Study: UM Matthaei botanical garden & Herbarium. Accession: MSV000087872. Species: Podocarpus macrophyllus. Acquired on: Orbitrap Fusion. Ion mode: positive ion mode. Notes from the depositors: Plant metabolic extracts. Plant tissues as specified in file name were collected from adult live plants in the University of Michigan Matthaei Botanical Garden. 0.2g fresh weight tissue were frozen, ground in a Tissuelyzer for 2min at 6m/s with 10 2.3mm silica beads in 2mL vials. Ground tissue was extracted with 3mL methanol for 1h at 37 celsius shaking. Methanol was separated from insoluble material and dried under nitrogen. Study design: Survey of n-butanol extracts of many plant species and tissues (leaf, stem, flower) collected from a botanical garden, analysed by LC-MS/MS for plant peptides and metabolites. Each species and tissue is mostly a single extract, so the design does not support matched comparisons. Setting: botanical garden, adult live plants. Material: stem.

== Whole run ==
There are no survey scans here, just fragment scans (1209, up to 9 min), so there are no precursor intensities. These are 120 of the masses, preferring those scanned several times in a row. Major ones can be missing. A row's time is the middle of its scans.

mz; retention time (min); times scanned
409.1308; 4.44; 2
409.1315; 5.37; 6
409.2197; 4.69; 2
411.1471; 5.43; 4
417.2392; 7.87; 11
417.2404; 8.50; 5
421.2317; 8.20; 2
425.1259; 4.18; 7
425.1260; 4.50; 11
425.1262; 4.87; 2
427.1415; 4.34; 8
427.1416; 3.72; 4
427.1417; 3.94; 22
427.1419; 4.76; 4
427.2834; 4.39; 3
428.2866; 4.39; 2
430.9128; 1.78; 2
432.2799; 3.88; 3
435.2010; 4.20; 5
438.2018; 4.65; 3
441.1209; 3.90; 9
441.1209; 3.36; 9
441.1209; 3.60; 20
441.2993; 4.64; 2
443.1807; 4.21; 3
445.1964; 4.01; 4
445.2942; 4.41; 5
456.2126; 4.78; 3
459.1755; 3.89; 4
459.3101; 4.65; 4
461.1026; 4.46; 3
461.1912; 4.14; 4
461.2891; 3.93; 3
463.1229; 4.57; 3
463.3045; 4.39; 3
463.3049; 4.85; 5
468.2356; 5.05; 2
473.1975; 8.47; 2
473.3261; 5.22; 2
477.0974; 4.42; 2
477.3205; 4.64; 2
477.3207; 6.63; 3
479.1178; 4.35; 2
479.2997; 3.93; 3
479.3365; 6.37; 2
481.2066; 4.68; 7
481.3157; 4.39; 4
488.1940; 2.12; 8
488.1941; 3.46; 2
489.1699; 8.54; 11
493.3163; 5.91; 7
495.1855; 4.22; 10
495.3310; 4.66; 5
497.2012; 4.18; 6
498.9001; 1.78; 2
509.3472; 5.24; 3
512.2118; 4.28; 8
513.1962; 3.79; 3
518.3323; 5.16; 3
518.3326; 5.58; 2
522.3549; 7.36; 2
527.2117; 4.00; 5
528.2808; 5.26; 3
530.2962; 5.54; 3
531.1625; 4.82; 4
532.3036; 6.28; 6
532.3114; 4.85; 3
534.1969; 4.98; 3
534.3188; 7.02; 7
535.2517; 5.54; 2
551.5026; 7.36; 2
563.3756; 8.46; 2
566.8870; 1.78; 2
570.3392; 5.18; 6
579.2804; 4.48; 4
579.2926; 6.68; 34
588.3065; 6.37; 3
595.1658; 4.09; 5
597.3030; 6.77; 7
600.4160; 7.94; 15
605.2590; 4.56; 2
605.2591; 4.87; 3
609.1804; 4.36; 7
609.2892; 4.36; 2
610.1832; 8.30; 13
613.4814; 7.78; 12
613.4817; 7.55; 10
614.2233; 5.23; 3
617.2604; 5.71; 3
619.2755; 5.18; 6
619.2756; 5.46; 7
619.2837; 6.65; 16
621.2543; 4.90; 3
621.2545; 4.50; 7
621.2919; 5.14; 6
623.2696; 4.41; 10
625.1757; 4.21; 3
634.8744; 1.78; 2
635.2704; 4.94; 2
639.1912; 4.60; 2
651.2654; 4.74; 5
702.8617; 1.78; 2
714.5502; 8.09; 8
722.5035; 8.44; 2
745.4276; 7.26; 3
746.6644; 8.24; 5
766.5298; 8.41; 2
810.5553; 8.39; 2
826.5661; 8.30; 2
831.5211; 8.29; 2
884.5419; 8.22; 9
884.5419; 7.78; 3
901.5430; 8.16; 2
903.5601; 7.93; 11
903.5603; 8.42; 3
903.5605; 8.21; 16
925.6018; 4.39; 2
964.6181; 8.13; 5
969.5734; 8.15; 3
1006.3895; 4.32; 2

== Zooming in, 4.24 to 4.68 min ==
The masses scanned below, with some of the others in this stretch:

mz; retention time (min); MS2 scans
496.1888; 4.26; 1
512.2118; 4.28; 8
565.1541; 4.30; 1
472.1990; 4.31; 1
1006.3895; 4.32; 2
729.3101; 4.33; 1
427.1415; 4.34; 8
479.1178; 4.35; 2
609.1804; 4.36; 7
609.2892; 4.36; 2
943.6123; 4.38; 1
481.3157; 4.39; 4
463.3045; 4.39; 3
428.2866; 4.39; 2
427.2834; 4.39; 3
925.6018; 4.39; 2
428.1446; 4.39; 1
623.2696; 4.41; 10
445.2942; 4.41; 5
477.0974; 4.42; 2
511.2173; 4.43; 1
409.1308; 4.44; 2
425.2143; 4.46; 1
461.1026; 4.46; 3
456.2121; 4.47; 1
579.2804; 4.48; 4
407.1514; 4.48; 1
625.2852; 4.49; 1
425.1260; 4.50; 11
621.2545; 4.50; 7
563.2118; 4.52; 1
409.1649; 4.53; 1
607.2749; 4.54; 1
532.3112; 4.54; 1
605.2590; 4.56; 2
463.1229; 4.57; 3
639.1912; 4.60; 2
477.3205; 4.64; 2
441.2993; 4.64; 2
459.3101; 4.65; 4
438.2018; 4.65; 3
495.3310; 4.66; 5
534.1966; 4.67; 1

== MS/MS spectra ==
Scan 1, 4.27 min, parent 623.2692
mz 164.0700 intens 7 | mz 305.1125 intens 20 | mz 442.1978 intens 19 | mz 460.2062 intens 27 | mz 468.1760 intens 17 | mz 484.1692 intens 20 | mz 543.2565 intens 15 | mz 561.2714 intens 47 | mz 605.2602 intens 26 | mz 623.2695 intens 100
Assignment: Tentative composition C32H39N4O9+. This scan alone may not settle the call. Estimated probability 0.75.
Fragment ions:
  m/z 623.2695 C32H39N4O9+ (precursor)
  m/z 605.2602 C32H37N4O8+ (loss of H2O)
  m/z 561.2714 C31H37N4O6+ (loss of CH2O3)
  m/z 543.2565 C28H37N3O8+•
  m/z 468.1760 C24H26N3O7+
  m/z 442.1978 C23H28N3O6+
  m/z 305.1125 C15H17N2O5+
  m/z 164.0700 C9H10NO2+

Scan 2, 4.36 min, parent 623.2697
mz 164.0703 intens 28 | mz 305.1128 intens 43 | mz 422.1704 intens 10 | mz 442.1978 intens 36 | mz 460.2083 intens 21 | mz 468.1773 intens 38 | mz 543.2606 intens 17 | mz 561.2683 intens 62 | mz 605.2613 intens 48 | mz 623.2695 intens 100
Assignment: Likely formula C32H38N4O9 ([M+H]+, ion C32H39N4O9+). This scan alone may not settle the call. Estimated probability 0.70.
Fragment ions:
  m/z 623.2695 C32H39N4O9+ (precursor)
  m/z 605.2613 C32H37N4O8+ (loss of H2O)
  m/z 468.1773 C24H26N3O7+
  m/z 460.2083 C23H30N3O7+
  m/z 442.1978 C23H28N3O6+
  m/z 422.1704 C23H24N3O5+
  m/z 305.1128 C15H17N2O5+
  m/z 164.0703 C9H10NO2+

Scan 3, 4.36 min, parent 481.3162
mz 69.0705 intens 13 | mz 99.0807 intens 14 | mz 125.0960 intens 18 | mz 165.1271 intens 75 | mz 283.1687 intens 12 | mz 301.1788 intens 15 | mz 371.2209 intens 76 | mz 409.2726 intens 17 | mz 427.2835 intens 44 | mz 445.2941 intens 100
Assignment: C27H44O7, seen as [M+H]+. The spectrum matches Ecdysterone, CC(C)(O)CCC(O)C(C)(O)C1CCC2(O)C3=CC(=O)C4CC(O)C(O)CC4(C)C3CCC12C (MSI level 2). The spectrum does not separate it from CC(C)(O)CCC(O)C(C)(O)C1CCC2(O)C3=C(CCC12C)C1(C)CC(O)C(O)CC1C(=O)C3. (Lipids and lipid-like molecules > Steroids and steroid derivatives).
Fragment ions:
  m/z 445.2941 C27H41O5+ (loss of 2 H2O)
  m/z 427.2835 C27H39O4+ (loss of 3 H2O)
  m/z 165.1271 C11H17O+
  m/z 125.0960 C8H13O+
  m/z 99.0807 C6H11O+
  m/z 69.0705 C5H9+

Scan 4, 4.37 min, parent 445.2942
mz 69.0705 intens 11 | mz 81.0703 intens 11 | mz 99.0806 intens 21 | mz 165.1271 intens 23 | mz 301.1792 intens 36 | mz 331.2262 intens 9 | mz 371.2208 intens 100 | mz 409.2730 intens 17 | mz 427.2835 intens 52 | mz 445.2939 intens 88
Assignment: Appears at about the same time as scan 3, and the two masses fit one molecule, C27H44O7, as [M+H]+ there and [M+H-2H2O]+ here. The ion is then C27H41O5+.
Fragment ions:
  m/z 445.2939 C27H41O5+ (precursor)
  m/z 427.2835 C27H39O4+ (loss of H2O)
  m/z 409.2730 C27H37O3+ (loss of 2 H2O)
  m/z 371.2208 C23H31O4+ (loss of C4H10O)
  m/z 331.2262 C21H31O3+
  m/z 301.1792 C19H25O3+
  m/z 165.1271 C11H17O+
  m/z 99.0806 C6H11O+
  m/z 81.0703 C6H9+
  m/z 69.0705 C5H9+

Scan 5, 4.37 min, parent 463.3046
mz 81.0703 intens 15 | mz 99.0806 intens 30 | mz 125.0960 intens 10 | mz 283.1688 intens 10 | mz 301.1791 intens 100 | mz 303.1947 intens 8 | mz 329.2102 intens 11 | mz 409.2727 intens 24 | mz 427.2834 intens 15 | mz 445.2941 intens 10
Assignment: Elutes with scan 3, and the two masses fit one molecule, C27H44O7, as [M+H]+ there and [M+H-H2O]+ here. So this ion is probably C27H43O6+.
Fragment ions:
  m/z 445.2941 C27H41O5+ (loss of H2O)
  m/z 427.2834 C27H39O4+ (loss of 2 H2O)
  m/z 303.1947 C19H27O3+
  m/z 301.1791 C19H25O3+
  m/z 125.0960 C8H13O+
  m/z 99.0806 C6H11O+
  m/z 81.0703 C6H9+

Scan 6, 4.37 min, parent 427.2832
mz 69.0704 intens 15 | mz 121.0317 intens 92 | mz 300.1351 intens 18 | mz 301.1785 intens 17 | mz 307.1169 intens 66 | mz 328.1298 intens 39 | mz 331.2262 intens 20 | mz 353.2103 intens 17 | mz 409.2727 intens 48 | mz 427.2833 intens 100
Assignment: Tentative composition C27H39O4+.

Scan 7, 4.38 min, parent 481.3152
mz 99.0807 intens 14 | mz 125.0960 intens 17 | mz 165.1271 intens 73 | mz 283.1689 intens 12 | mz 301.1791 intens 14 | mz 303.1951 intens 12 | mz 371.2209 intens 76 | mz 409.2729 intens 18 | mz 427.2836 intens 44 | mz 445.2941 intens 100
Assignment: Level 2: Ecdysterone | C27H44O7 | [M+H]+ | CC(C)(O)CCC(O)C(C)(O)C1CCC2(O)C3=CC(=O)C4CC(O)C(O)CC4(C)C3CCC12C The spectrum does not separate it from CC(C)(O)CCC(O)C(C)(O)C1CCC2(O)C3=C(CCC12C)C1(C)CC(O)C(O)CC1C(=O)C3. Compound class: Steroids and steroid derivatives.
Fragment ions:
  m/z 445.2941 C27H41O5+ (loss of 2 H2O)
  m/z 427.2836 C27H39O4+ (loss of 3 H2O)
  m/z 409.2729 C27H37O3+
  m/z 303.1951 C19H27O3+
  m/z 165.1271 C11H17O+
  m/z 125.0960 C8H13O+
  m/z 99.0807 C6H11O+

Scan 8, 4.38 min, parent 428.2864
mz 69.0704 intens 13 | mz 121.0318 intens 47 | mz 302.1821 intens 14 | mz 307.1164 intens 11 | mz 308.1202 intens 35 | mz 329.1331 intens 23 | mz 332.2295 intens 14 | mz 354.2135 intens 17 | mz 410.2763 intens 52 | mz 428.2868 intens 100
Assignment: Tentative composition C27H39O4+. The selected precursor is its M+1 isotope peak.

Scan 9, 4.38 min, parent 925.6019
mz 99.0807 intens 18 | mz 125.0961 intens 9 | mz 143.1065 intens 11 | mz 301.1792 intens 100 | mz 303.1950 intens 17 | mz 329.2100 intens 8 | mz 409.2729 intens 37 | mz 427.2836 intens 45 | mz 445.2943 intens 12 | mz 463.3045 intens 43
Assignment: Ion formula C54H85O12+; adduct and structure open. Estimated probability 0.98. Class: Steroids and steroid derivatives.
Fragment ions:
  m/z 463.3045 C27H43O6+
  m/z 445.2943 C27H41O5+
  m/z 427.2836 C27H39O4+
  m/z 409.2729 C27H37O3+
  m/z 303.1950 C19H27O3+
  m/z 301.1792 C19H25O3+
  m/z 143.1065 C8H15O2+
  m/z 125.0961 C8H13O+
  m/z 99.0807 C6H11O+
Structure candidates for C27H42O6 [2M+H]+, most likely first:
  CC(C)(O)CCC(O)C(C)(O)C1CCC2C3=CC(=O)C4CC(O)C(O)CC4(C)C3=CCC21C (0.19)
  shidasterone, CC1(C)CCC(C(C)(O)C2CCC3(O)C4=CC(=O)C5CC(O)C(O)CC5(C)C4CCC23C)O1 (0.09)
  CC(C)(O)CCC(O)C(C)(O)C1CCC2(O)C3=CC(=O)C4CC=C(O)CC4(C)C3CCC12C (0.07)
  none of these (0.65)

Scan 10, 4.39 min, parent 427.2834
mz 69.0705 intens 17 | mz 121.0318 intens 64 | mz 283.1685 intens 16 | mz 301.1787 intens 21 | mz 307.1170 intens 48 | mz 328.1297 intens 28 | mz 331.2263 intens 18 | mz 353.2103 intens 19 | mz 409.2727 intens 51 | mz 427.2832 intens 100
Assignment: Tentative composition C27H39O4+.

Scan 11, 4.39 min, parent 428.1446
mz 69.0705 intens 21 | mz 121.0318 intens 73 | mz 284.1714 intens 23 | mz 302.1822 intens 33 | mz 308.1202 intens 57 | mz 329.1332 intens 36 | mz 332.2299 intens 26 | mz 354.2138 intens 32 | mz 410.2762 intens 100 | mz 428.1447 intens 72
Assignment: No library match. Formula: undetermined. By mass alone: 69.0705 C5H9+.

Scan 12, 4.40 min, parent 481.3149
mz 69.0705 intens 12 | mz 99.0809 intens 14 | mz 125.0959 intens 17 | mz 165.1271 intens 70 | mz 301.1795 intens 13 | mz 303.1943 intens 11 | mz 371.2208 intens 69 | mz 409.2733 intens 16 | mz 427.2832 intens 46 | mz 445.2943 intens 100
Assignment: [M+H]+ of C27H44O7, probably Ecdysterone, CC(C)(O)CCC(O)C(C)(O)C1CCC2(O)C3=CC(=O)C4CC(O)C(O)CC4(C)C3CCC12C. Estimated probability 0.78. Class: Steroids and steroid derivatives.
Fragment ions:
  m/z 445.2943 C27H41O5+ (loss of 2 H2O)
  m/z 427.2832 C27H39O4+ (loss of 3 H2O)
  m/z 409.2733 C27H37O3+
  m/z 165.1271 C11H17O+
  m/z 125.0959 C8H13O+
  m/z 99.0809 C6H11O+
  m/z 69.0705 C5H9+
Structure candidates for C27H44O7 [M+H]+, most likely first:
  Ecdysterone, CC(C)(O)CCC(O)C(C)(O)C1CCC2(O)C3=CC(=O)C4CC(O)C(O)CC4(C)C3CCC12C (0.78)
  CC(C)(O)CCC(O)C(C)(O)C1CCC(=O)C23CC(=O)C4CC(O)C(O)CC4(C)C2CCC13C (0.03)
  none of these (0.19)

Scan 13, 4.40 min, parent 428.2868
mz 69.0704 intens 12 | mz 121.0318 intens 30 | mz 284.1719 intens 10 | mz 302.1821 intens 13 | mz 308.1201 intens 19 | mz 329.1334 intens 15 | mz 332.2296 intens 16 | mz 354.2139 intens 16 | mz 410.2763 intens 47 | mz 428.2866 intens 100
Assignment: Tentative composition C27H39O4+. The selected precursor is its M+1 isotope peak.

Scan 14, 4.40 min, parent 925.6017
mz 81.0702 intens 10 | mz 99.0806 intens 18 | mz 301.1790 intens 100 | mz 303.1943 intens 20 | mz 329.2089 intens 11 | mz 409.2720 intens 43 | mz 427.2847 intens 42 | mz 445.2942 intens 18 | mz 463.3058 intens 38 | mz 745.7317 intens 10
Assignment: Ion formula C54H85O12+; adduct and structure open.

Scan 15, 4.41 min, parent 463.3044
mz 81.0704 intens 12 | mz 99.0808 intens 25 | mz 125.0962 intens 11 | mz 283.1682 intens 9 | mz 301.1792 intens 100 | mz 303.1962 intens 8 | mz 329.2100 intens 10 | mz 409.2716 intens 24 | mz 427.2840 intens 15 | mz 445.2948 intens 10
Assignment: Appears at about the same time as scan 3, and together they fit one molecule, C27H44O7, as [M+H]+ there and [M+H-H2O]+ here. That would make the ion C27H43O6+.
Fragment ions:
  m/z 445.2948 C27H41O5+ (loss of H2O)
  m/z 427.2840 C27H39O4+ (loss of 2 H2O)
  m/z 303.1962 C19H27O3+
  m/z 301.1792 C19H25O3+
  m/z 125.0962 C8H13O+
  m/z 99.0808 C6H11O+
  m/z 81.0704 C6H9+

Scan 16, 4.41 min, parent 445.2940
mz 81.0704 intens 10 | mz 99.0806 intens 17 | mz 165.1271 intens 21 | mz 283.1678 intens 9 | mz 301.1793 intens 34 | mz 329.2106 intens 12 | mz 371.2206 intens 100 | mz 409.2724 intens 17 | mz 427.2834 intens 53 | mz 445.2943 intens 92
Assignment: Appears at about the same time as scan 3, and together they fit one molecule, C27H44O7, as [M+H]+ there and [M+H-2H2O]+ here. The ion is then C27H41O5+.
Fragment ions:
  m/z 445.2943 C27H41O5+ (precursor)
  m/z 427.2834 C27H39O4+ (loss of H2O)
  m/z 329.2106 C21H29O3+
  m/z 301.1793 C19H25O3+
  m/z 165.1271 C11H17O+
  m/z 99.0806 C6H11O+
  m/z 81.0704 C6H9+

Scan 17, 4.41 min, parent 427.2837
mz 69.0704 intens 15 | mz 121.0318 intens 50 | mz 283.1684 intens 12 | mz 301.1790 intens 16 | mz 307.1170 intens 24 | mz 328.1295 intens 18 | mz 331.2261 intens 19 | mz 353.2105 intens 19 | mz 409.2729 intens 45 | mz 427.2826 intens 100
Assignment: Tentative composition C27H39O4+.

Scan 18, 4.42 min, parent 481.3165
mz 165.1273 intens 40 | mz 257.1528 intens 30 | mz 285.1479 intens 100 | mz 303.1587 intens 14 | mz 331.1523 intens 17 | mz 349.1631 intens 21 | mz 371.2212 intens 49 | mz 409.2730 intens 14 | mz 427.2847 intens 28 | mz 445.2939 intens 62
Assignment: Ion formula C27H45O7+; adduct and structure open.

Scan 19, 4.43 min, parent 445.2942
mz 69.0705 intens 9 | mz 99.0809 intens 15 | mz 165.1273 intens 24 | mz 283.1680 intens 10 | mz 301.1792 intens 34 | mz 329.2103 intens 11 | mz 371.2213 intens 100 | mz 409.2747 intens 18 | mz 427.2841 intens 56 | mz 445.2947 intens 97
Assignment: Elutes with scan 3, and the two masses fit one molecule, C27H44O7, as [M+H]+ there and [M+H-2H2O]+ here. So this ion is probably C27H41O5+.
Fragment ions:
  m/z 445.2947 C27H41O5+ (precursor)
  m/z 427.2841 C27H39O4+ (loss of H2O)
  m/z 409.2747 C27H37O3+ (loss of 2 H2O)
  m/z 371.2213 C23H31O4+ (loss of C4H10O)
  m/z 301.1792 C19H25O3+
  m/z 165.1273 C11H17O+
  m/z 99.0809 C6H11O+
  m/z 69.0705 C5H9+

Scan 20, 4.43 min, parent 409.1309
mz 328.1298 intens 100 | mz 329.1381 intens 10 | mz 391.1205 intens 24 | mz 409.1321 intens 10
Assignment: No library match. Formula candidates: C20H25O7S+ 0.89. If right, neutral C20H24O7S, [M+H]+. Assuming C20H25O7S+: assigned product ions: 391.1205 C20H23O6S+, 329.1381 C19H21O5+. Precursor loses H2O to 391.1205.

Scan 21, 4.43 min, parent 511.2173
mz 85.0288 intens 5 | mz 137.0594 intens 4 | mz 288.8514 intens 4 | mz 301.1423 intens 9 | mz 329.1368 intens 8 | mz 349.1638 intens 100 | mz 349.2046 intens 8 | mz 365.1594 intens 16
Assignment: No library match. Formula: undetermined. Precursor loses C6H10O4 to 365.1594. By mass alone: 85.0288 C4H5O2+.

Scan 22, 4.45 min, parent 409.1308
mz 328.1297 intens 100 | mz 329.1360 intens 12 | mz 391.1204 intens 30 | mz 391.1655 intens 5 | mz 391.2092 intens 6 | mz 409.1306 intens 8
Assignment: Tentative composition C20H25O7S+. This scan alone may not settle the call.

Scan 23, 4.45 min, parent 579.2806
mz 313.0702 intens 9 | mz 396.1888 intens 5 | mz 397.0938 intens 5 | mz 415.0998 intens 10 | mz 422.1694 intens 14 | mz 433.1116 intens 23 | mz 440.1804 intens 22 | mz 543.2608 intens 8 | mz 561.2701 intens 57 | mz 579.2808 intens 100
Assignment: Likely formula C30H42O11 ([M+H]+, ion C30H43O11+). This scan alone may not settle the call. Estimated probability 0.77.
Fragment ions:
  m/z 579.2808 C30H43O11+ (precursor)
  m/z 561.2701 C30H41O10+ (loss of H2O)
  m/z 543.2608 C30H39O9+ (loss of 2 H2O)
  m/z 313.0702 C17H13O6+

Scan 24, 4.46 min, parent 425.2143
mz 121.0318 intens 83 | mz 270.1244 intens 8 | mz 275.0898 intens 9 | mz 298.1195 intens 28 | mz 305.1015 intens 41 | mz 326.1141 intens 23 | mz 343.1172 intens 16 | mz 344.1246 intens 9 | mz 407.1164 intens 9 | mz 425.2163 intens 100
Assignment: Tentative composition C20H34NaO8+. This ion alone may not settle the call.

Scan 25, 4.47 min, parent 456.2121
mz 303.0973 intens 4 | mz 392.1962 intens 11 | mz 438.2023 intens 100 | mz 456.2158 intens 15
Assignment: Likely formula C24H29N3O6 ([M+H]+, ion C24H30N3O6+). Estimated probability 0.78.
Fragment ions:
  m/z 456.2158 C24H30N3O6+ (precursor)
  m/z 438.2023 C24H28N3O5+ (loss of H2O)
  m/z 392.1962 C23H26N3O3+ (loss of CH2O2 + H2O)
  m/z 303.0973 C15H15N2O5+

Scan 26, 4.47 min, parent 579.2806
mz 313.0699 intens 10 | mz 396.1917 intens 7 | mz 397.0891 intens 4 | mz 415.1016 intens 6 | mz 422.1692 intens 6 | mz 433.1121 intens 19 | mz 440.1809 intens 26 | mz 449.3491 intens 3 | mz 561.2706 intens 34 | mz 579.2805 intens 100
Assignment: Tentative composition C30H43O11+. This scan alone may not settle the call.

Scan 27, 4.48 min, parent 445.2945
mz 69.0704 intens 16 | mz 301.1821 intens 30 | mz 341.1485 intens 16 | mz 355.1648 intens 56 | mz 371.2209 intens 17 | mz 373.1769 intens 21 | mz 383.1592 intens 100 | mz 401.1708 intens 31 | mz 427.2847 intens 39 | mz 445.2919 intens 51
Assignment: Elutes with scan 3, and the two masses fit one molecule, C27H44O7, as [M+H]+ there and [M+H-2H2O]+ here. Without that clue: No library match. Formula: undetermined. Precursor loses H2O to 427.2847. By mass alone: 69.0704 C5H9+.

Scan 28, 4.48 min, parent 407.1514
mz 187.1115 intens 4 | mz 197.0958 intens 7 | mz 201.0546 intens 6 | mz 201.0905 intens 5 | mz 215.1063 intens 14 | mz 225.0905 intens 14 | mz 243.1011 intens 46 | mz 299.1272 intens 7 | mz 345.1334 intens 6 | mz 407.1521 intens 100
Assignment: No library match. Formula candidates: C21H27O6S+ 0.33.

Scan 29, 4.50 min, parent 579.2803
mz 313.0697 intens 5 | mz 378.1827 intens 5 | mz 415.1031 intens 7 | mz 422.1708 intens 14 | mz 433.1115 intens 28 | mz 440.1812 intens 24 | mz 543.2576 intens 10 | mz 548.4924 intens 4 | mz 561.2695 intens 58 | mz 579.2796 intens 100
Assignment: Tentative composition C30H43O11+. This scan alone may not settle the call.

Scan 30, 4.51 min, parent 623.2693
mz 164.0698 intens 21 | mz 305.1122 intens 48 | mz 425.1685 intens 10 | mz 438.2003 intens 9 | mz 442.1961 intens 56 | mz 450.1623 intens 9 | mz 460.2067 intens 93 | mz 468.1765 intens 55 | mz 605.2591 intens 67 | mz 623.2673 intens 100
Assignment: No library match. Formula candidates: C33H40FN4O5S+ 0.49. Precursor loses H2O to 605.2591.

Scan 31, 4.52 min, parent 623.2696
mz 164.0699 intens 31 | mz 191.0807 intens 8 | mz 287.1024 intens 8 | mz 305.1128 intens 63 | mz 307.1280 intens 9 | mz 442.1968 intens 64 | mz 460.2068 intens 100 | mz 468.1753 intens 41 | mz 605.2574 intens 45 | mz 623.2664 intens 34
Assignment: Likely formula C32H38N4O9 ([M+H]+, ion C32H39N4O9+). Estimated probability 0.75.
Fragment ions:
  m/z 623.2664 C32H39N4O9+ (precursor)
  m/z 460.2068 C23H30N3O7+
  m/z 442.1968 C23H28N3O6+
  m/z 305.1128 C15H17N2O5+
  m/z 287.1024 C15H15N2O4+
  m/z 191.0807 C10H11N2O2+
  m/z 164.0699 C9H10NO2+

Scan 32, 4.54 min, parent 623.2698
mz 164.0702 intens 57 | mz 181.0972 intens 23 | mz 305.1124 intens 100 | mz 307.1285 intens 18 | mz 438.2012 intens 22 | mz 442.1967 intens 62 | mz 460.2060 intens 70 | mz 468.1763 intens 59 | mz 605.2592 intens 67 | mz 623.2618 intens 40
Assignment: Likely formula C32H38N4O9 ([M+H]+, ion C32H39N4O9+). Estimated probability 0.75.
Fragment ions:
  m/z 605.2592 C32H37N4O8+ (loss of H2O)
  m/z 468.1763 C24H26N3O7+
  m/z 442.1967 C23H28N3O6+
  m/z 438.2012 C21H30N2O8+•
  m/z 307.1285 C15H19N2O5+
  m/z 181.0972 C9H13N2O2+
  m/z 164.0702 C9H10NO2+

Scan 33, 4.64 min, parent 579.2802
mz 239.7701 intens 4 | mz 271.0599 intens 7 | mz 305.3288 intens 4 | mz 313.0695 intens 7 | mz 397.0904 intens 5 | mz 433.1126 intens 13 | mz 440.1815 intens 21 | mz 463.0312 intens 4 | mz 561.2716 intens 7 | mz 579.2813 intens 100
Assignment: Tentative composition C30H43O11+. This scan alone may not settle the call.

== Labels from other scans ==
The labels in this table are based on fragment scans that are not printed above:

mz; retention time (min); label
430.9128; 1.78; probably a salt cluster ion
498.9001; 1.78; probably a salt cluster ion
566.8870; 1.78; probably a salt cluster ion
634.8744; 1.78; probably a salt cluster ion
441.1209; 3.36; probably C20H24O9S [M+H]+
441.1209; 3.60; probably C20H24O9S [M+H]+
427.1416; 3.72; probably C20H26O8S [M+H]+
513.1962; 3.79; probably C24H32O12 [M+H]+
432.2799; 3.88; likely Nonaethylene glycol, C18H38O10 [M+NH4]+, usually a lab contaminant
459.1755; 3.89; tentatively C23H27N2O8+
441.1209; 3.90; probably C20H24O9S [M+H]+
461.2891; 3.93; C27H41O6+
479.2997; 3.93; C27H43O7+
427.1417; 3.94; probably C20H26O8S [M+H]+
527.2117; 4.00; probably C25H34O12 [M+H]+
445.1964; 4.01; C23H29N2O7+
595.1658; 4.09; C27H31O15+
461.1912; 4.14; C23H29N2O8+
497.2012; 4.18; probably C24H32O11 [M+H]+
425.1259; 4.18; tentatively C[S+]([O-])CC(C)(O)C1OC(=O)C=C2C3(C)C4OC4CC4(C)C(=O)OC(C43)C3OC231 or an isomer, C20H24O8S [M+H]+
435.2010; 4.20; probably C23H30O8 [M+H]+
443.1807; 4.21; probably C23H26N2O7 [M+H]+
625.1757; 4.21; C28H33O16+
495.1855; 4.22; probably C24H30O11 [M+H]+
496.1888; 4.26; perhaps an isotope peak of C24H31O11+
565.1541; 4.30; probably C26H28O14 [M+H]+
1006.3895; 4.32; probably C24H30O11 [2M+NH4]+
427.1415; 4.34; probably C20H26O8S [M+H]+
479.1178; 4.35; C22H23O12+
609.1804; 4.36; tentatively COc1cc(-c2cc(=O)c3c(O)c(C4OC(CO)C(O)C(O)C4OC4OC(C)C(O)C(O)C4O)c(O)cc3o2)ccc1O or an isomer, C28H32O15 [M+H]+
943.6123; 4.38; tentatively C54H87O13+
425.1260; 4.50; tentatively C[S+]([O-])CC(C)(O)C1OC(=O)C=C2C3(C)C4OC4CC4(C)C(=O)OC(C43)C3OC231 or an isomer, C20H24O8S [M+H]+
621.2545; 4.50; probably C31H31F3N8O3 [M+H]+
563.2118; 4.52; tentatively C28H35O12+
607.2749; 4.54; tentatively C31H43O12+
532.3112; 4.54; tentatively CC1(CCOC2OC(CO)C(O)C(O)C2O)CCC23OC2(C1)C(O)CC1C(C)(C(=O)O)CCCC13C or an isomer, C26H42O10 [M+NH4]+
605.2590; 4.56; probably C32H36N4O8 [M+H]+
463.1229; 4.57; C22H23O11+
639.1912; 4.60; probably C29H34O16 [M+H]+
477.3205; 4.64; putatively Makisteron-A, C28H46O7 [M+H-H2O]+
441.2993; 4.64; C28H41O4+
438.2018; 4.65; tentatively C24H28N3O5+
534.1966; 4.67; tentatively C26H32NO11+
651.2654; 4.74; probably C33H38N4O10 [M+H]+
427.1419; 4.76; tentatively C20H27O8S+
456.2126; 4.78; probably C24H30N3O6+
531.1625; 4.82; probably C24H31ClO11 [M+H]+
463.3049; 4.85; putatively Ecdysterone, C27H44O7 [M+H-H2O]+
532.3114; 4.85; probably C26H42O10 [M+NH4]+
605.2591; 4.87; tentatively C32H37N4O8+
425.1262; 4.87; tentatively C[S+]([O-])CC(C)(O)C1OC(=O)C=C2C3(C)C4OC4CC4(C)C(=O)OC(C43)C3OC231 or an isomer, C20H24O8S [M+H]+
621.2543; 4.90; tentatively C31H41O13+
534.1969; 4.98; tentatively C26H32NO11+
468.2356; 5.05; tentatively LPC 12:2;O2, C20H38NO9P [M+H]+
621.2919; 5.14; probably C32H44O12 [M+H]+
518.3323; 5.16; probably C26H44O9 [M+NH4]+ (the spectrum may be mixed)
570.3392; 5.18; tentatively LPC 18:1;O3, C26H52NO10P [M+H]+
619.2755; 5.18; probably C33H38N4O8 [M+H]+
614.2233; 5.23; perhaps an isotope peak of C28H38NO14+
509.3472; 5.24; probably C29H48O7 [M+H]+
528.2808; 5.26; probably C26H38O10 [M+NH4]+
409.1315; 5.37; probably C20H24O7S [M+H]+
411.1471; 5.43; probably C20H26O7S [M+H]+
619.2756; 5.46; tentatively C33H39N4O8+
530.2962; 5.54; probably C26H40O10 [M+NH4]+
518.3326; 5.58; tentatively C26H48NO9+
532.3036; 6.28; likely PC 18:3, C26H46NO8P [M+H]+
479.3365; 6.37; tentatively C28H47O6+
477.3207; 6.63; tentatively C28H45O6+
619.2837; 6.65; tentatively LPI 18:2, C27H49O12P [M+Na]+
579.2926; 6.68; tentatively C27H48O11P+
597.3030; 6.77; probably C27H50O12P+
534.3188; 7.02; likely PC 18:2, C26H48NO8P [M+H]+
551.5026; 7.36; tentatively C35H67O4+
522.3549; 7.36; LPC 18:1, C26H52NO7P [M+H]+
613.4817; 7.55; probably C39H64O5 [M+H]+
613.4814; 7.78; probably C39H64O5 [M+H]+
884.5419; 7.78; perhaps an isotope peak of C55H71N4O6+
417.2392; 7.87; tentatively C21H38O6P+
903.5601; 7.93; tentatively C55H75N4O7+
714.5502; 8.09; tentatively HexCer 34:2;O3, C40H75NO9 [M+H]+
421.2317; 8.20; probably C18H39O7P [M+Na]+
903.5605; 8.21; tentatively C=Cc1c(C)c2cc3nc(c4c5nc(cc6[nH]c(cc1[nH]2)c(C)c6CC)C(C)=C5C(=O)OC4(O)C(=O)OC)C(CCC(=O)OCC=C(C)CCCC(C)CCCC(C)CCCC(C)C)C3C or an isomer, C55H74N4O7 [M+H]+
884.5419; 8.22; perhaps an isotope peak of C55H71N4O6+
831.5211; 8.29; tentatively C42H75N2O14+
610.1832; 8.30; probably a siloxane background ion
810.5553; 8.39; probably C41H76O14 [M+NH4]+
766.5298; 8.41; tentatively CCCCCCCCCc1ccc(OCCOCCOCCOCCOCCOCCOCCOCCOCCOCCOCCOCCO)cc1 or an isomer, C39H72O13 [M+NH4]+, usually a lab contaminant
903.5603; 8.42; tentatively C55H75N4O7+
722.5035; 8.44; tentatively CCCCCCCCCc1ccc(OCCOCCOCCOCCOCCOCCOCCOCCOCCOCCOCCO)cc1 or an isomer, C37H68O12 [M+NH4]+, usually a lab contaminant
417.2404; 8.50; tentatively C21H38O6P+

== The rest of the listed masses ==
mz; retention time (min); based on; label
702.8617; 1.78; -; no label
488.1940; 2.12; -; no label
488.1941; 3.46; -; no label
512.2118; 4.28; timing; probably [M+NH4]+ of the molecule that gives 495.1855 (C24H30O11)
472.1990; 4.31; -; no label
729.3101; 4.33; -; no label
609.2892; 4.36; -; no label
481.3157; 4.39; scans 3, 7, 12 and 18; putatively Ecdysterone or an isomer, C27H44O7 [M+H]+
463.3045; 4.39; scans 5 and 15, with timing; probably [M+H-H2O]+ of the molecule that gives 481.3157 (putatively Ecdysterone or an isomer)
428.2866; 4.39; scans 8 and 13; perhaps an isotope peak of C27H39O4+
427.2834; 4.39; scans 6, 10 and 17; tentatively C27H39O4+
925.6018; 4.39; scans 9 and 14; C54H85O12+
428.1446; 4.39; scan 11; no label
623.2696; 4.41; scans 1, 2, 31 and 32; probably C32H38N4O9 [M+H]+
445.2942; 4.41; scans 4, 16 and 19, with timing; probably [M+H-2H2O]+ of the molecule that gives 481.3157 (putatively Ecdysterone or an isomer)
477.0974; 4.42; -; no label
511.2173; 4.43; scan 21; no label
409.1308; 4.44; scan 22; tentatively C20H25O7S+
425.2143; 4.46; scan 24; tentatively C20H34NaO8+
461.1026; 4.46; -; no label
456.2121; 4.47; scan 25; probably C24H29N3O6 [M+H]+
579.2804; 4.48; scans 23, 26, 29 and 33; probably C30H42O11 [M+H]+
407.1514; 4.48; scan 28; no label
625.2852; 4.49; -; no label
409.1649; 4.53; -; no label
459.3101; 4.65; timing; probably [M+H-2H2O]+ of the molecule that gives 477.3205 (putatively Makisteron-A)
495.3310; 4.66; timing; probably [M+H]+ of the molecule that gives 477.3205 (putatively Makisteron-A)
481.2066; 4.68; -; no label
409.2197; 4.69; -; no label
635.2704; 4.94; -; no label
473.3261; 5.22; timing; probably [M+H-2H2O]+ of the molecule that gives 509.3472 (C29H48O7)
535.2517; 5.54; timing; probably [M+Na]+ of the molecule that gives 530.2962 (C26H40O10)
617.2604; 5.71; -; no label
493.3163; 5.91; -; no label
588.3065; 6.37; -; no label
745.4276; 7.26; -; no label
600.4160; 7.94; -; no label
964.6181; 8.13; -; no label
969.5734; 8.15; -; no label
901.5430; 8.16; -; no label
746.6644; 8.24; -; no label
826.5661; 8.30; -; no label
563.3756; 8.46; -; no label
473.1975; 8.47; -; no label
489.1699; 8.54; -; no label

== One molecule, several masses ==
- At 4.22 min, 2 masses probably come from one molecule, C24H30O11: 495.1855 [M+H]+ and 512.2118 [M+NH4]+.
- At 4.39 min, 3 masses probably come from one molecule, putatively Ecdysterone or an isomer (C27H44O7): 481.3157 [M+H]+, 463.3045 [M+H-H2O]+ and 445.2942 [M+H-2H2O]+.
- At 4.64 min, 3 masses probably come from one molecule, putatively Makisteron-A (C28H46O7): 477.3205 [M+H-H2O]+, 495.3310 [M+H]+ and 459.3101 [M+H-2H2O]+.
- At 5.24 min, 2 masses probably come from one molecule, C29H48O7: 509.3472 [M+H]+ and 473.3261 [M+H-2H2O]+.
- At 5.54 min, 2 masses probably come from one molecule, C26H40O10: 530.2962 [M+NH4]+ and 535.2517 [M+Na]+.